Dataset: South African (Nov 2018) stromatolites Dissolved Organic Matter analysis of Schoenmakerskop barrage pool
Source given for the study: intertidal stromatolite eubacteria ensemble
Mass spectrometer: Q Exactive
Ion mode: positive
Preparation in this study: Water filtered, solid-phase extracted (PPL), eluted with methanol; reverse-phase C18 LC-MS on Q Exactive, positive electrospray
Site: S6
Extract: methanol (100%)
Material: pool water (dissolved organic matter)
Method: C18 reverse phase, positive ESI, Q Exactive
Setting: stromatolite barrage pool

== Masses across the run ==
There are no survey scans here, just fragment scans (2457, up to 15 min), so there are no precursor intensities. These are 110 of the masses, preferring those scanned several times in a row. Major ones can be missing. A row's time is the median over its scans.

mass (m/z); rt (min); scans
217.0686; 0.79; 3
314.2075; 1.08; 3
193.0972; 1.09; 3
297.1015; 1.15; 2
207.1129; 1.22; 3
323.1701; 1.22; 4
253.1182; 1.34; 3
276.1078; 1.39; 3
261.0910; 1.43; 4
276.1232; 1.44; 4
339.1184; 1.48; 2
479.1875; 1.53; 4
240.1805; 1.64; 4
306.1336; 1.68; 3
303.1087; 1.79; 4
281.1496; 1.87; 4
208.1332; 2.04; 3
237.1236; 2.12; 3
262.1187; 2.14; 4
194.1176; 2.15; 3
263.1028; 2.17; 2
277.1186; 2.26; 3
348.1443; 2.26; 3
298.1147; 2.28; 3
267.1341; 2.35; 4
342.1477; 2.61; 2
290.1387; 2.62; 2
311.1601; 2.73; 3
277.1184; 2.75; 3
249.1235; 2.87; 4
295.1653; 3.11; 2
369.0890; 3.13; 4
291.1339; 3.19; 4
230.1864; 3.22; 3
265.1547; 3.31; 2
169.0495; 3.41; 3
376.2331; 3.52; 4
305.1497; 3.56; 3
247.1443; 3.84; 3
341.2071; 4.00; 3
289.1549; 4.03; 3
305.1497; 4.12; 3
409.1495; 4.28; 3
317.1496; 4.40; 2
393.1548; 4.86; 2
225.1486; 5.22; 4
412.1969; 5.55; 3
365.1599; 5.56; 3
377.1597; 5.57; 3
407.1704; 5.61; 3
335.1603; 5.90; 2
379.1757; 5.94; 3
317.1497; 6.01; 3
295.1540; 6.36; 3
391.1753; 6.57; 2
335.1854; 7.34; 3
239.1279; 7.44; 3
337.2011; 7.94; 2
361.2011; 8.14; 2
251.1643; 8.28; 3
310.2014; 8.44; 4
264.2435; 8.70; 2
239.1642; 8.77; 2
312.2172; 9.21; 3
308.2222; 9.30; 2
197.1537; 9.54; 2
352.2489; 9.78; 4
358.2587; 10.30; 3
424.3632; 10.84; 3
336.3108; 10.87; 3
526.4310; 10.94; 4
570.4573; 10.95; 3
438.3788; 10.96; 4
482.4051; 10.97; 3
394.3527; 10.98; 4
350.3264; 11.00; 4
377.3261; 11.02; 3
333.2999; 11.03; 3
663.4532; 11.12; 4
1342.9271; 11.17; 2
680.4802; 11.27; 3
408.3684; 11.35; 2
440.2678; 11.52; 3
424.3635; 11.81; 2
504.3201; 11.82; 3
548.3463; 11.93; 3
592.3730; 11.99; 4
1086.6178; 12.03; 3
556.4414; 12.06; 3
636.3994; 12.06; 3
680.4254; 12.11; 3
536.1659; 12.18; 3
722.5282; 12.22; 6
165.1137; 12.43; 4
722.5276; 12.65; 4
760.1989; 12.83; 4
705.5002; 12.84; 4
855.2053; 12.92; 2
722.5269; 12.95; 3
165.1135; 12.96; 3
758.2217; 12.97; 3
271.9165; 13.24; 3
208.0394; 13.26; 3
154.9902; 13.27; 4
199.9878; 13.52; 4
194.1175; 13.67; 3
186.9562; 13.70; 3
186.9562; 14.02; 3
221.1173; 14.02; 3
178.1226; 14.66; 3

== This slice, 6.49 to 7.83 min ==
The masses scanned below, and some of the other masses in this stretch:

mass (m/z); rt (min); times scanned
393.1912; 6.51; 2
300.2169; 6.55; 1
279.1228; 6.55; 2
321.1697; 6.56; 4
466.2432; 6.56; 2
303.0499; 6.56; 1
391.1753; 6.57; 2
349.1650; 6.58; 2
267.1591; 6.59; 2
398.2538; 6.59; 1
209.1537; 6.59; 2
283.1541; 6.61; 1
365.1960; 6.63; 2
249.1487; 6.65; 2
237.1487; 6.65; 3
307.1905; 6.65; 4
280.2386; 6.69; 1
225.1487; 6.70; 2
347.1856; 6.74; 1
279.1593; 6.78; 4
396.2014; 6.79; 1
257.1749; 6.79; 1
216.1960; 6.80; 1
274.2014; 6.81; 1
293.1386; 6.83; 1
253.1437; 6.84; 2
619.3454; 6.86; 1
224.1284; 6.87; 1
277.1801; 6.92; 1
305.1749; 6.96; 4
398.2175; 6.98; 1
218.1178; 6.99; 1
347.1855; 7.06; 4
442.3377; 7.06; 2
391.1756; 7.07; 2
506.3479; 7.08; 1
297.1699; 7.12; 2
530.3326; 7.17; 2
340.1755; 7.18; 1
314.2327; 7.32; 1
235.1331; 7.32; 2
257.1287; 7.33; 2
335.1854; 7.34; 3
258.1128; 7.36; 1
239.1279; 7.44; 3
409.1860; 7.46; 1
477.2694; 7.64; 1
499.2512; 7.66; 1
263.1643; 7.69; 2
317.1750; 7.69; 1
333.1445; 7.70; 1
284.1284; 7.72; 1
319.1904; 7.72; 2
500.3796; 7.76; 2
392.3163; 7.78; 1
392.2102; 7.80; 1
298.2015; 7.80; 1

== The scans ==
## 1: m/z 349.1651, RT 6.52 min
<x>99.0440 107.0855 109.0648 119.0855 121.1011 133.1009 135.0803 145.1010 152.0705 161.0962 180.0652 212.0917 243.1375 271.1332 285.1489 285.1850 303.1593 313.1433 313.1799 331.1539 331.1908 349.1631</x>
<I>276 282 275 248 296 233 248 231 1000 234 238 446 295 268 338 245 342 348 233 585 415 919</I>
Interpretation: Ion formula C19H25O6+; adduct and structure open.
Possible structures for C19H24O6 [M+H]+ (probability):
- Abyssomicin I, CC1CCC(=O)C2=C3OC4(C)C(C)CC3(OC2=O)C(C=CC1O)C4O: 0.14
- Abybetaomicin H, CC1CC(C)C(=O)C2=C3OC4C(C)CC3(OC2=O)C(CCC1=O)C4O: 0.08
- other: 0.78
Assigned peaks:
- m/z 349.1631 precursor
- m/z 331.1539 C19H23O5+ (loss of H2O)
- m/z 313.1433 C19H21O4+ (loss of 2 H2O)
- m/z 303.1593 C18H23O4+ (loss of CH2O2)
- m/z 285.1489 C18H21O3+ (loss of CH2O2 + H2O)
- m/z 271.1332 C17H19O3+ (loss of C2H6O3)
- m/z 243.1375 C16H19O2+
- m/z 161.0962 C11H13O+
- m/z 145.1010 C11H13+
- m/z 133.1009 C10H13+
- m/z 119.0855 C9H11+
- m/z 109.0648 C7H9O+
- m/z 107.0855 C8H11+
- m/z 99.0440 C5H7O2+

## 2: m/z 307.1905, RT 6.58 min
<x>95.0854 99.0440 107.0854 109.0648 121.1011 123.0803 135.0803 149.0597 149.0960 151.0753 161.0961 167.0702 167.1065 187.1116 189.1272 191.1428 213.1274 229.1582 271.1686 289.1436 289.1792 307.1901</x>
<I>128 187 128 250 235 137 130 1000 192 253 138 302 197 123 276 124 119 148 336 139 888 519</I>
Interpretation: Ion formula C18H27O4+; adduct and structure open.
Assigned peaks:
- m/z 307.1901 precursor
- m/z 289.1792 C18H25O3+ (loss of H2O)
- m/z 271.1686 C18H23O2+ (loss of 2 H2O)
- m/z 229.1582 C16H21O+ (loss of C2H6O3)
- m/z 213.1274 C15H17O+
- m/z 191.1428 C13H19O+
- m/z 189.1272 C13H17O+
- m/z 187.1116 C13H15O+
- m/z 167.1065 C10H15O2+
- m/z 167.0702 C9H11O3+
- m/z 161.0961 C11H13O+
- m/z 151.0753 C9H11O2+
- m/z 149.0960 C10H13O+
- m/z 149.0597 C9H9O2+
- m/z 109.0648 C7H9O+
- m/z 107.0854 C8H11+
- m/z 99.0440 C5H7O2+
- m/z 95.0854 C7H11+

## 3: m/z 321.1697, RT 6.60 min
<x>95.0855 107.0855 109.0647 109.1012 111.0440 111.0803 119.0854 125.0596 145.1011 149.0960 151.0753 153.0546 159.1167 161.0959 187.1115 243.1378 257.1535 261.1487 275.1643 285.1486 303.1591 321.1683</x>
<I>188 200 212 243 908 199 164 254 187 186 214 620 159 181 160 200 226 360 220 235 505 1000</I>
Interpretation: C18H25O5+; most likely C18H24O5 as [M+H]+. No structure assigned.
Assigned peaks:
- m/z 321.1683 precursor
- m/z 303.1591 C18H23O4+ (loss of H2O)
- m/z 285.1486 C18H21O3+ (loss of 2 H2O)
- m/z 275.1643 C17H23O3+ (loss of CH2O2)
- m/z 261.1487 C16H21O3+ (loss of C2H4O2)
- m/z 257.1535 C17H21O2+ (loss of CH2O2 + H2O)
- m/z 243.1378 C16H19O2+ (loss of C2H6O3)
- m/z 187.1115 C13H15O+
- m/z 161.0959 C11H13O+
- m/z 159.1167 C12H15+
- m/z 153.0546 C8H9O3+
- m/z 151.0753 C9H11O2+
- m/z 149.0960 C10H13O+
- m/z 145.1011 C11H13+
- m/z 125.0596 C7H9O2+
- m/z 119.0854 C9H11+
- m/z 111.0803 C7H11O+
- m/z 111.0440 C6H7O2+
- m/z 109.1012 C8H13+
- m/z 109.0647 C7H9O+
- m/z 107.0855 C8H11+
- m/z 95.0855 C7H11+

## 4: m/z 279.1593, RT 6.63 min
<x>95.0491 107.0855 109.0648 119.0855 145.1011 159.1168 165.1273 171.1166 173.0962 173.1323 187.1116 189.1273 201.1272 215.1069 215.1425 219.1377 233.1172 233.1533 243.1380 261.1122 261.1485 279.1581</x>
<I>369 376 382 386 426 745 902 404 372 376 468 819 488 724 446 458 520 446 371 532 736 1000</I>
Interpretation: Ion formula C16H23O4+; adduct and structure open.
Assigned peaks:
- m/z 279.1581 precursor
- m/z 261.1485 C16H21O3+ (loss of H2O)
- m/z 243.1380 C16H19O2+ (loss of 2 H2O)
- m/z 233.1533 C15H21O2+ (loss of CH2O2)
- m/z 233.1172 C14H17O3+ (loss of C2H6O)
- m/z 219.1377 C14H19O2+ (loss of C2H4O2)
- m/z 215.1425 C15H19O+ (loss of CH2O2 + H2O)
- m/z 215.1069 C14H15O2+
- m/z 201.1272 C14H17O+ (loss of C2H6O3)
- m/z 189.1273 C13H17O+ (loss of C3H6O3)
- m/z 187.1116 C13H15O+ (loss of C3H8O3)
- m/z 173.1323 C13H17+
- m/z 173.0962 C12H13O+
- m/z 171.1166 C13H15+
- m/z 165.1273 C11H17O+
- m/z 159.1168 C12H15+
- m/z 145.1011 C11H13+
- m/z 119.0855 C9H11+
- m/z 109.0648 C7H9O+
- m/z 107.0855 C8H11+
- m/z 95.0491 C6H7O+

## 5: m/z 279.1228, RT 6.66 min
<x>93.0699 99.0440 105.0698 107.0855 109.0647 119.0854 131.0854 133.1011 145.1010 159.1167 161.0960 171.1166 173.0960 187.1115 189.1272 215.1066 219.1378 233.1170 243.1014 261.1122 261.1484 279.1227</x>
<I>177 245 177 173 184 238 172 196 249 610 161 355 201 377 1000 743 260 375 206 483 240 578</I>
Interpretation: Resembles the [M+H]+ spectrum of a known compound (CC1C(=O)OC2C1CCC1(C)C(=O)C(=O)C(O)C(C)C21, m/z 281.1384); the precursor differs by -H2. 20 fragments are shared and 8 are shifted. Formula C15H18O5, [M+H]+. The formula is firmer than the structure.
Assigned peaks:
- m/z 279.1227 precursor
- m/z 261.1122 C15H17O4+ (loss of H2O)
- m/z 243.1014 C15H15O3+ (loss of 2 H2O)
- m/z 233.1170 C14H17O3+ (loss of CH2O2)
- m/z 215.1066 C14H15O2+ (loss of CH2O2 + H2O)
- m/z 189.1272 C13H17O+ (loss of C2H2O4)
- m/z 187.1115 C13H15O+ (loss of C2H4O4)
- m/z 173.0960 C12H13O+
- m/z 171.1166 C13H15+
- m/z 161.0960 C11H13O+
- m/z 159.1167 C12H15+
- m/z 145.1010 C11H13+
- m/z 133.1011 C10H13+
- m/z 131.0854 C10H11+
- m/z 119.0854 C9H11+
- m/z 109.0647 C7H9O+
- m/z 107.0855 C8H11+
- m/z 105.0698 C8H9+
- m/z 93.0699 C7H9+

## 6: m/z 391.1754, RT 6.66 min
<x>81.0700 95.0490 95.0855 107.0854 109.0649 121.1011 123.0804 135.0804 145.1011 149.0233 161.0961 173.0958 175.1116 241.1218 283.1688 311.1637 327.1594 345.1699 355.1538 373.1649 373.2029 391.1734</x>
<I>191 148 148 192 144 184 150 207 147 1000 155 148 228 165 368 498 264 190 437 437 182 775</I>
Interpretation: C21H27O7+; most likely C21H26O7 as [M+H]+. No structure assigned.
Possible structures for C21H26O7 [M+H]+ (probability):
- C=C(C)C1CC2OC(O)(CC(C)=CC(=O)C=C(C)CC3OC(=O)C24OC34)C1O: 0.10
- other: 0.90
Assigned peaks:
- m/z 391.1734 precursor
- m/z 373.1649 C21H25O6+ (loss of H2O)
- m/z 355.1538 C21H23O5+ (loss of 2 H2O)
- m/z 345.1699 C20H25O5+ (loss of CH2O2)
- m/z 327.1594 C20H23O4+ (loss of CH2O2 + H2O)
- m/z 311.1637 C20H23O3+ (loss of CH4O4)
- m/z 283.1688 C19H23O2+
- m/z 241.1218 C16H17O2+
- m/z 175.1116 C12H15O+
- m/z 173.0958 C12H13O+
- m/z 161.0961 C11H13O+
- m/z 149.0233 C8H5O3+
- m/z 145.1011 C11H13+
- m/z 109.0649 C7H9O+
- m/z 107.0854 C8H11+
- m/z 95.0855 C7H11+
- m/z 95.0490 C6H7O+
- m/z 81.0700 C6H9+

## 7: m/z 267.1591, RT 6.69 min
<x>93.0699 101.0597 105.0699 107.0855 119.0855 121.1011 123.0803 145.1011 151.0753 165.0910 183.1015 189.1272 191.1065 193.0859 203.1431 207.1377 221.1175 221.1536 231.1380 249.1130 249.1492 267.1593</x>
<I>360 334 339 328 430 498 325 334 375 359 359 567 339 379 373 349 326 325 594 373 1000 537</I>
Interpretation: Ion formula C15H23O4+; adduct and structure open.
Assigned peaks:
- m/z 267.1593 precursor
- m/z 249.1492 C15H21O3+ (loss of H2O)
- m/z 231.1380 C15H19O2+ (loss of 2 H2O)
- m/z 221.1536 C14H21O2+ (loss of CH2O2)
- m/z 221.1175 C13H17O3+ (loss of C2H6O)
- m/z 207.1377 C13H19O2+ (loss of C2H4O2)
- m/z 203.1431 C14H19O+ (loss of CH2O2 + H2O)
- m/z 193.0859 C11H13O3+ (loss of C4H10O)
- m/z 191.1065 C12H15O2+ (loss of C3H8O2)
- m/z 189.1272 C13H17O+ (loss of C2H6O3)
- m/z 183.1015 C10H15O3+ (loss of C5H8O)
- m/z 165.0910 C10H13O2+
- m/z 151.0753 C9H11O2+
- m/z 145.1011 C11H13+
- m/z 119.0855 C9H11+
- m/z 107.0855 C8H11+
- m/z 105.0699 C8H9+
- m/z 101.0597 C5H9O2+
- m/z 93.0699 C7H9+

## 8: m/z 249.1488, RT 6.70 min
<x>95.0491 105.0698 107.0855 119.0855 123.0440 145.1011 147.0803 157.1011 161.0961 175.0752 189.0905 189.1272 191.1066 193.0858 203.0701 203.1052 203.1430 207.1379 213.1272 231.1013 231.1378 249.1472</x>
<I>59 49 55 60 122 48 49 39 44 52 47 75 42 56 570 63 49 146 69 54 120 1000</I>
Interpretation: C15H21O3+; most likely C15H20O3 as [M+H]+. No structure assigned.
Assigned peaks:
- m/z 249.1472 precursor
- m/z 231.1378 C15H19O2+ (loss of H2O)
- m/z 213.1272 C15H17O+ (loss of 2 H2O)
- m/z 207.1379 C13H19O2+ (loss of C2H2O)
- m/z 203.1430 C14H19O+ (loss of CH2O2)
- m/z 193.0858 C11H13O3+ (loss of C4H8)
- m/z 191.1066 C12H15O2+ (loss of C3H6O)
- m/z 189.1272 C13H17O+ (loss of C2H4O2)
- m/z 189.0905 C12H13O2+ (loss of C3H8O)
- m/z 175.0752 C11H11O2+ (loss of C4H10O)
- m/z 161.0961 C11H13O+ (loss of C4H8O2)
- m/z 157.1011 C12H13+ (loss of C3H8O3)
- m/z 147.0803 C10H11O+
- m/z 145.1011 C11H13+
- m/z 123.0440 C7H7O2+
- m/z 119.0855 C9H11+
- m/z 107.0855 C8H11+
- m/z 105.0698 C8H9+
- m/z 95.0491 C6H7O+

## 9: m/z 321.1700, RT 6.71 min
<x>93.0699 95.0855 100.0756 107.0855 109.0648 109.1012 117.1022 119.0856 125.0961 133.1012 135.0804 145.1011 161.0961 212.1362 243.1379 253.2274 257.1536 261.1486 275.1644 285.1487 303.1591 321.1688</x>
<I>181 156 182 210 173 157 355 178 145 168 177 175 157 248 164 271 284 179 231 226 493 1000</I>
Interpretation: Tentative composition C18H25O5+.
Assigned peaks:
- m/z 321.1688 precursor
- m/z 303.1591 C18H23O4+ (loss of H2O)
- m/z 285.1487 C18H21O3+ (loss of 2 H2O)
- m/z 275.1644 C17H23O3+ (loss of CH2O2)
- m/z 261.1486 C16H21O3+ (loss of C2H4O2)
- m/z 257.1536 C17H21O2+ (loss of CH2O2 + H2O)
- m/z 243.1379 C16H19O2+ (loss of C2H6O3)
- m/z 161.0961 C11H13O+
- m/z 145.1011 C11H13+
- m/z 133.1012 C10H13+
- m/z 125.0961 C8H13O+
- m/z 119.0856 C9H11+
- m/z 109.1012 C8H13+
- m/z 109.0648 C7H9O+
- m/z 107.0855 C8H11+
- m/z 95.0855 C7H11+
- m/z 93.0699 C7H9+

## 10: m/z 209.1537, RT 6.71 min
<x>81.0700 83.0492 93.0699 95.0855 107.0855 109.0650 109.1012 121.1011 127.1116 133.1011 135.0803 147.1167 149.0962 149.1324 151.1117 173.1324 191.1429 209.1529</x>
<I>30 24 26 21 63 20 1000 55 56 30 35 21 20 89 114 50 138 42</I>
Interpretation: Ion formula C13H21O2+; adduct and structure open.
Assigned peaks:
- m/z 209.1529 precursor
- m/z 191.1429 C13H19O+ (loss of H2O)
- m/z 173.1324 C13H17+ (loss of 2 H2O)
- m/z 151.1117 C10H15O+ (loss of C3H6O)
- m/z 149.1324 C11H17+ (loss of C2H4O2)
- m/z 127.1116 C8H15O+ (loss of C5H6O)
- m/z 109.1012 C8H13+
- m/z 107.0855 C8H11+

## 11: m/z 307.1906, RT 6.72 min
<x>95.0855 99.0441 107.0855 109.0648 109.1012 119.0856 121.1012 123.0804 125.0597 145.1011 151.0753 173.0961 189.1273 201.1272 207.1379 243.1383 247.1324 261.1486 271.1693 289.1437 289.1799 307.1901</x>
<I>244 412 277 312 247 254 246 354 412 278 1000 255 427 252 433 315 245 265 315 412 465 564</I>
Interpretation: Ion formula C18H27O4+; adduct and structure open.
Assigned peaks:
- m/z 307.1901 precursor
- m/z 289.1799 C18H25O3+ (loss of H2O)
- m/z 271.1693 C18H23O2+ (loss of 2 H2O)
- m/z 261.1486 C16H21O3+ (loss of C2H6O)
- m/z 247.1324 C15H19O3+ (loss of C3H8O)
- m/z 243.1383 C16H19O2+
- m/z 207.1379 C13H19O2+
- m/z 201.1272 C14H17O+
- m/z 189.1273 C13H17O+
- m/z 173.0961 C12H13O+
- m/z 151.0753 C9H11O2+
- m/z 145.1011 C11H13+
- m/z 125.0597 C7H9O2+
- m/z 119.0856 C9H11+
- m/z 109.1012 C8H13+
- m/z 109.0648 C7H9O+
- m/z 107.0855 C8H11+
- m/z 99.0441 C5H7O2+
- m/z 95.0855 C7H11+

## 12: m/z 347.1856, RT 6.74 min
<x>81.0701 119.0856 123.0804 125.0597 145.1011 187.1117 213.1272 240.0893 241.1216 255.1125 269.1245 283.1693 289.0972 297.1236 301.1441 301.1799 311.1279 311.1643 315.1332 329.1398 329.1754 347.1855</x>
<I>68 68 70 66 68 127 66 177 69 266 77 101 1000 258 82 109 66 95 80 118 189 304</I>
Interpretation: Ion formula C20H27O5+; adduct and structure open. Some main peaks are unassigned, so the spectrum may be mixed.

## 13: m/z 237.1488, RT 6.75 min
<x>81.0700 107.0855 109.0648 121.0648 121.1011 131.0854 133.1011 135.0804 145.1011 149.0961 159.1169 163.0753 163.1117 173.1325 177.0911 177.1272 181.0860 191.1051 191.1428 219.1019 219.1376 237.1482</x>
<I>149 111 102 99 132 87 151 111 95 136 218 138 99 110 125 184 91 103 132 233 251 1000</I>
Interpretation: C14H21O3+; most likely C14H20O3 as [M+H]+. No structure assigned.
Assigned peaks:
- m/z 237.1482 precursor
- m/z 219.1376 C14H19O2+ (loss of H2O)
- m/z 191.1428 C13H19O+ (loss of CH2O2)
- m/z 181.0860 C10H13O3+ (loss of C4H8)
- m/z 177.1272 C12H17O+ (loss of C2H4O2)
- m/z 177.0911 C11H13O2+ (loss of C3H8O)
- m/z 173.1325 C13H17+ (loss of CH2O2 + H2O)
- m/z 163.1117 C11H15O+ (loss of C3H6O2)
- m/z 163.0753 C10H11O2+ (loss of C4H10O)
- m/z 159.1169 C12H15+ (loss of C2H6O3)
- m/z 149.0961 C10H13O+ (loss of C4H8O2)
- m/z 145.1011 C11H13+ (loss of C3H8O3)
- m/z 133.1011 C10H13+
- m/z 131.0854 C10H11+
- m/z 121.0648 C8H9O+
- m/z 109.0648 C7H9O+
- m/z 107.0855 C8H11+
- m/z 81.0700 C6H9+

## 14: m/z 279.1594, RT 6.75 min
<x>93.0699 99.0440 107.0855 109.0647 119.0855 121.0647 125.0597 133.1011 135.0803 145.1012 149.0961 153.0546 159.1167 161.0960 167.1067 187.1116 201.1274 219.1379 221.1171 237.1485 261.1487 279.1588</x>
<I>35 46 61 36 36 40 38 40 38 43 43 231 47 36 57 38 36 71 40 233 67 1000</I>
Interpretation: Ion formula C16H23O4+; adduct and structure open.
Assigned peaks:
- m/z 279.1588 precursor
- m/z 261.1487 C16H21O3+ (loss of H2O)
- m/z 237.1485 C14H21O3+ (loss of C2H2O)
- m/z 221.1171 C13H17O3+ (loss of C3H6O)
- m/z 219.1379 C14H19O2+ (loss of C2H4O2)
- m/z 201.1274 C14H17O+ (loss of C2H6O3)
- m/z 187.1116 C13H15O+ (loss of C3H8O3)
- m/z 167.1067 C10H15O2+
- m/z 161.0960 C11H13O+
- m/z 159.1167 C12H15+
- m/z 153.0546 C8H9O3+
- m/z 149.0961 C10H13O+
- m/z 145.1012 C11H13+
- m/z 133.1011 C10H13+
- m/z 125.0597 C7H9O2+
- m/z 121.0647 C8H9O+
- m/z 119.0855 C9H11+
- m/z 109.0647 C7H9O+
- m/z 107.0855 C8H11+
- m/z 99.0440 C5H7O2+
- m/z 93.0699 C7H9+

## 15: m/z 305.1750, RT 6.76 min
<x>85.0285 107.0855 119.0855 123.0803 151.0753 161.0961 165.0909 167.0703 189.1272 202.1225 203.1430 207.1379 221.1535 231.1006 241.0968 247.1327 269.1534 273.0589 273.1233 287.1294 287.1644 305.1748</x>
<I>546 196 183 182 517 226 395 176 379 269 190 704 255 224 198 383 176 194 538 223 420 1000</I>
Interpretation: Ion formula C18H25O4+; adduct and structure open.
Assigned peaks:
- m/z 305.1748 precursor
- m/z 287.1644 C18H23O3+ (loss of H2O)
- m/z 269.1534 C18H21O2+ (loss of 2 H2O)
- m/z 247.1327 C15H19O3+ (loss of C3H6O)
- m/z 231.1006 C14H15O3+ (loss of C4H10O)
- m/z 221.1535 C14H21O2+ (loss of C4H4O2)
- m/z 207.1379 C13H19O2+ (loss of C5H6O2)
- m/z 203.1430 C14H19O+
- m/z 189.1272 C13H17O+
- m/z 167.0703 C9H11O3+
- m/z 165.0909 C10H13O2+
- m/z 161.0961 C11H13O+
- m/z 151.0753 C9H11O2+
- m/z 119.0855 C9H11+
- m/z 107.0855 C8H11+
- m/z 85.0285 C4H5O2+

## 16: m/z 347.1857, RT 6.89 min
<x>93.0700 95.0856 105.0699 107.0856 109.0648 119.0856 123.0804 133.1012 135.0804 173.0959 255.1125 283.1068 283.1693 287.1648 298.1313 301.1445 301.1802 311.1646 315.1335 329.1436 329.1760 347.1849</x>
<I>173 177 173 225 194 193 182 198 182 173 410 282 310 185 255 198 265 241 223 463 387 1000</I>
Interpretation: Ion formula C20H27O5+; adduct and structure open.
Assigned peaks:
- m/z 347.1849 precursor
- m/z 311.1646 C20H23O3+ (loss of 2 H2O)
- m/z 301.1802 C19H25O3+ (loss of CH2O2)
- m/z 287.1648 C18H23O3+ (loss of C2H4O2)
- m/z 283.1693 C19H23O2+ (loss of CH2O2 + H2O)
- m/z 173.0959 C12H13O+
- m/z 133.1012 C10H13+
- m/z 119.0856 C9H11+
- m/z 109.0648 C7H9O+
- m/z 107.0856 C8H11+
- m/z 105.0699 C8H9+
- m/z 95.0856 C7H11+
- m/z 93.0700 C7H9+

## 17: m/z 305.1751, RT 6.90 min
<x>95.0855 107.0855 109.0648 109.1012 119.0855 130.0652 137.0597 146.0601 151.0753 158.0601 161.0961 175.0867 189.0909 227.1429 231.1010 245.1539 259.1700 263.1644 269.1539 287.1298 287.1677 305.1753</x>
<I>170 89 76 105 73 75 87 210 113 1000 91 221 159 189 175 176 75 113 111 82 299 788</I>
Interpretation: Ion formula C18H25O4+; adduct and structure open. This scan alone may not settle the call.

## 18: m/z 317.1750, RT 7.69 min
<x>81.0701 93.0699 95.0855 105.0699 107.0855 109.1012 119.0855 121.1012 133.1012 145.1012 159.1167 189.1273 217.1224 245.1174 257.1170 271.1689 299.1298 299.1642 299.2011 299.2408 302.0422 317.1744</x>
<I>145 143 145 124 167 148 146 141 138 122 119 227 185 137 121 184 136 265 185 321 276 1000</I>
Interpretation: Tentative composition C19H25O4+.
Assigned peaks:
- m/z 317.1744 precursor
- m/z 299.1642 C19H23O3+ (loss of H2O)
- m/z 271.1689 C18H23O2+ (loss of CH2O2)
- m/z 257.1170 C16H17O3+ (loss of C3H8O)
- m/z 245.1174 C15H17O3+ (loss of C4H8O)
- m/z 217.1224 C14H17O2+
- m/z 189.1273 C13H17O+
- m/z 159.1167 C12H15+
- m/z 145.1012 C11H13+
- m/z 133.1012 C10H13+
- m/z 119.0855 C9H11+
- m/z 109.1012 C8H13+
- m/z 107.0855 C8H11+
- m/z 105.0699 C8H9+
- m/z 95.0855 C7H11+
- m/z 93.0699 C7H9+
- m/z 81.0701 C6H9+

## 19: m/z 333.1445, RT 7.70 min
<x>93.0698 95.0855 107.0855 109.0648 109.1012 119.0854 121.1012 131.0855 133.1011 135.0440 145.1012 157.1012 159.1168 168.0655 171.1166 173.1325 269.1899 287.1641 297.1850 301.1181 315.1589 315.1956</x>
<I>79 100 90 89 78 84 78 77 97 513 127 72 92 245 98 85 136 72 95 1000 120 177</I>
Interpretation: Tentative formulas, best first: C17H21N2O5+ 0.40. Mass differences fit CH4O to 301.1181. By mass alone: 173.1325 C13H17+, 171.1166 C13H15+, 168.0655 C8H10NO3+, 159.1168 C12H15+, 157.1012 C12H13+, 145.1012 C11H13+, 133.1011 C10H13+, 131.0855 C10H11+, 119.0854 C9H11+, 109.1012 C8H13+, 109.0648 C7H9O+, 107.0855 C8H11+, 95.0855 C7H11+, 93.0698 C7H9+.

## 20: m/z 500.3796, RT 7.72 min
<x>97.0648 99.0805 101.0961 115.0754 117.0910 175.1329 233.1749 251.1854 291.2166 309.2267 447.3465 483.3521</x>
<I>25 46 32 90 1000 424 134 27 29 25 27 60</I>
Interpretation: [M+NH4]+ of C24H50O9, probably PPG (8), CC(O)COC(C)COC(C)COC(C)COC(C)COC(C)COC(C)COC(C)CO. Class: Organooxygen compounds.
Possible structures for C24H50O9 [M+NH4]+ (probability):
- PPG (8), CC(O)COC(C)COC(C)COC(C)COC(C)COC(C)COC(C)COC(C)CO: 0.76
- OCCCOCCCOCCCOCCCOCCCOCCCOCCCOCCCO: 0.05
- CC(O)COC(C)COC(C)COC(C)COCC(C)OCC(C)OCC(C)OCC(C)O: 0.04
- other: 0.15
Assigned peaks:
- m/z 483.3521 C24H51O9+ (loss of NH3)
- m/z 233.1749 C12H25O4+
- m/z 175.1329 C9H19O3+
- m/z 117.0910 C6H13O2+
- m/z 115.0754 C6H11O2+
- m/z 99.0805 C6H11O+

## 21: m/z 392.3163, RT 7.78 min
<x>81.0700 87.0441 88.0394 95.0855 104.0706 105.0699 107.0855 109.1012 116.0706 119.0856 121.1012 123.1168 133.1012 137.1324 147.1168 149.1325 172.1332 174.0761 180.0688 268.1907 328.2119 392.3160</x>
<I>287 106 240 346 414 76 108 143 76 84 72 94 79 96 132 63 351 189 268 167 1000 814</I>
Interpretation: Ion formula C24H42NO3+; adduct and structure open. This scan alone may not settle the call.
Assigned peaks:
- m/z 392.3160 precursor
- m/z 268.1907 C15H26NO3+
- m/z 172.1332 C9H18NO2+
- m/z 149.1325 C11H17+
- m/z 147.1168 C11H15+
- m/z 137.1324 C10H17+
- m/z 133.1012 C10H13+
- m/z 123.1168 C9H15+
- m/z 119.0856 C9H11+
- m/z 116.0706 C5H10NO2+
- m/z 109.1012 C8H13+
- m/z 107.0855 C8H11+
- m/z 105.0699 C8H9+
- m/z 104.0706 C4H10NO2+
- m/z 95.0855 C7H11+
- m/z 88.0394 C3H6NO2+
- m/z 87.0441 C4H7O2+
- m/z 81.0700 C6H9+

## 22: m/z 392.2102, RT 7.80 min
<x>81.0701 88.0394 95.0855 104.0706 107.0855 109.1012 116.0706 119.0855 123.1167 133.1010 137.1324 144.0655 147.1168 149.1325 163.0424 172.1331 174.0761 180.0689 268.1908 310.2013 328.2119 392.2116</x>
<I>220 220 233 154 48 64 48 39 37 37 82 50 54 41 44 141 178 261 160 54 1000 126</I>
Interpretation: C18H34NO6S+; most likely C18H33NO6S as [M+H]+. No structure assigned.
Assigned peaks:
- m/z 392.2116 precursor
- m/z 328.2119 C17H30NO5+ (loss of CH4OS)
- m/z 310.2013 C17H28NO4+
- m/z 268.1908 C15H26NO3+
- m/z 180.0689 C6H14NO3S+
- m/z 174.0761 C7H12NO4+
- m/z 172.1331 C9H18NO2+
- m/z 163.0424 C6H11O3S+
- m/z 149.1325 C11H17+
- m/z 147.1168 C11H15+
- m/z 144.0655 C6H10NO3+
- m/z 137.1324 C10H17+
- m/z 116.0706 C5H10NO2+
- m/z 109.1012 C8H13+
- m/z 107.0855 C8H11+
- m/z 104.0706 C4H10NO2+
- m/z 95.0855 C7H11+
- m/z 88.0394 C3H6NO2+
- m/z 81.0701 C6H9+

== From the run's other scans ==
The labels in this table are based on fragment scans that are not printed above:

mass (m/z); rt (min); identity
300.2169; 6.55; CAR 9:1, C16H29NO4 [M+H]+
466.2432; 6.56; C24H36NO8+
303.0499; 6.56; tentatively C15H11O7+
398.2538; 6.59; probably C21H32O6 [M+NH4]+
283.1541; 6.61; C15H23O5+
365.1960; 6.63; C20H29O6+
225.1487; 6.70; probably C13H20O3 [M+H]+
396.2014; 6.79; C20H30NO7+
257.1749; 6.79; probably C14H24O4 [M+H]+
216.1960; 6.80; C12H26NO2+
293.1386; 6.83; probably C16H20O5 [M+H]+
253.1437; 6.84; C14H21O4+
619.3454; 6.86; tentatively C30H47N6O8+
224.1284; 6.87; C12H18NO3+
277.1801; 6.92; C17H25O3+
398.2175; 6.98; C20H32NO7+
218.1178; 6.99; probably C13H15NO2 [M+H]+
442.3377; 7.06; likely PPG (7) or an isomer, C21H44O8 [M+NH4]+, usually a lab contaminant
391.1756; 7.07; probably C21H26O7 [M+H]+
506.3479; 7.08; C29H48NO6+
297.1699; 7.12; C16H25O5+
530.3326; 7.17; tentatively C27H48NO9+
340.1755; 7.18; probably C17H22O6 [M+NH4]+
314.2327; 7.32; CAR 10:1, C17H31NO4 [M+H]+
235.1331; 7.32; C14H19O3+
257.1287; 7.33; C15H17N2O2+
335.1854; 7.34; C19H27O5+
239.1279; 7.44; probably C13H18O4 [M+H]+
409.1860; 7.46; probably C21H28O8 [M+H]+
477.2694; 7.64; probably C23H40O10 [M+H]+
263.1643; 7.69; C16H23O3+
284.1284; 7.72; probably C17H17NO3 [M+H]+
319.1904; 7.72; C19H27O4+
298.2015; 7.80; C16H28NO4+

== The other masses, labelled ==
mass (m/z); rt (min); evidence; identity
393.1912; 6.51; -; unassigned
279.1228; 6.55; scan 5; probably C15H18O5 [M+H]+
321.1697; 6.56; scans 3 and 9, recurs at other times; probably C18H24O5 [M+H]+ (perhaps background, or a peak's tail)
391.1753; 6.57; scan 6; probably C21H26O7 [M+H]+
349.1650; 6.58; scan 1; C19H25O6+
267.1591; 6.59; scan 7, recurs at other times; C15H23O4+ (perhaps background, or a peak's tail)
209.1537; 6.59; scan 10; C13H21O2+
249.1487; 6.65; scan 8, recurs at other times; probably C15H20O3 [M+H]+ (perhaps background, or a peak's tail)
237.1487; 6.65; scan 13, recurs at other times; probably C14H20O3 [M+H]+ (perhaps background, or a peak's tail)
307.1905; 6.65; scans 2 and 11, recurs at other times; C18H27O4+ (perhaps background, or a peak's tail)
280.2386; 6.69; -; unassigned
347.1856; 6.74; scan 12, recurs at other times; probably C20H27O5+ (the spectrum may be mixed) (perhaps background, or a peak's tail)
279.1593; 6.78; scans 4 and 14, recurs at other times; C16H23O4+ (perhaps background, or a peak's tail)
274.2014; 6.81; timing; probably [M+NH4]+ of the molecule that gives 257.1749 (C14H24O4)
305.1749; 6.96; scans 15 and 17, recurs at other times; C18H25O4+ (perhaps background, or a peak's tail)
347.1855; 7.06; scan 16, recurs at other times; C20H27O5+ (perhaps background, or a peak's tail)
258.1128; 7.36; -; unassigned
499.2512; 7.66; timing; probably [M+Na]+ of the molecule that gives 477.2694 (C23H40O10)
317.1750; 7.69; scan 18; tentatively C19H25O4+
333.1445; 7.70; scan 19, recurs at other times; unassigned (perhaps background, or a peak's tail)
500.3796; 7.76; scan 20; likely PPG (8), C24H50O9 [M+NH4]+, usually a lab contaminant
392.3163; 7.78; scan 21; probably C24H42NO3+
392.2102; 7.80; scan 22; probably C18H33NO6S [M+H]+

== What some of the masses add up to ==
- At 6.79 min, 2 masses probably come from one molecule, C14H24O4: 257.1749 [M+H]+ and 274.2014 [M+NH4]+.
- At 7.64 min, 2 masses probably come from one molecule, C23H40O10: 477.2694 [M+H]+ and 499.2512 [M+Na]+.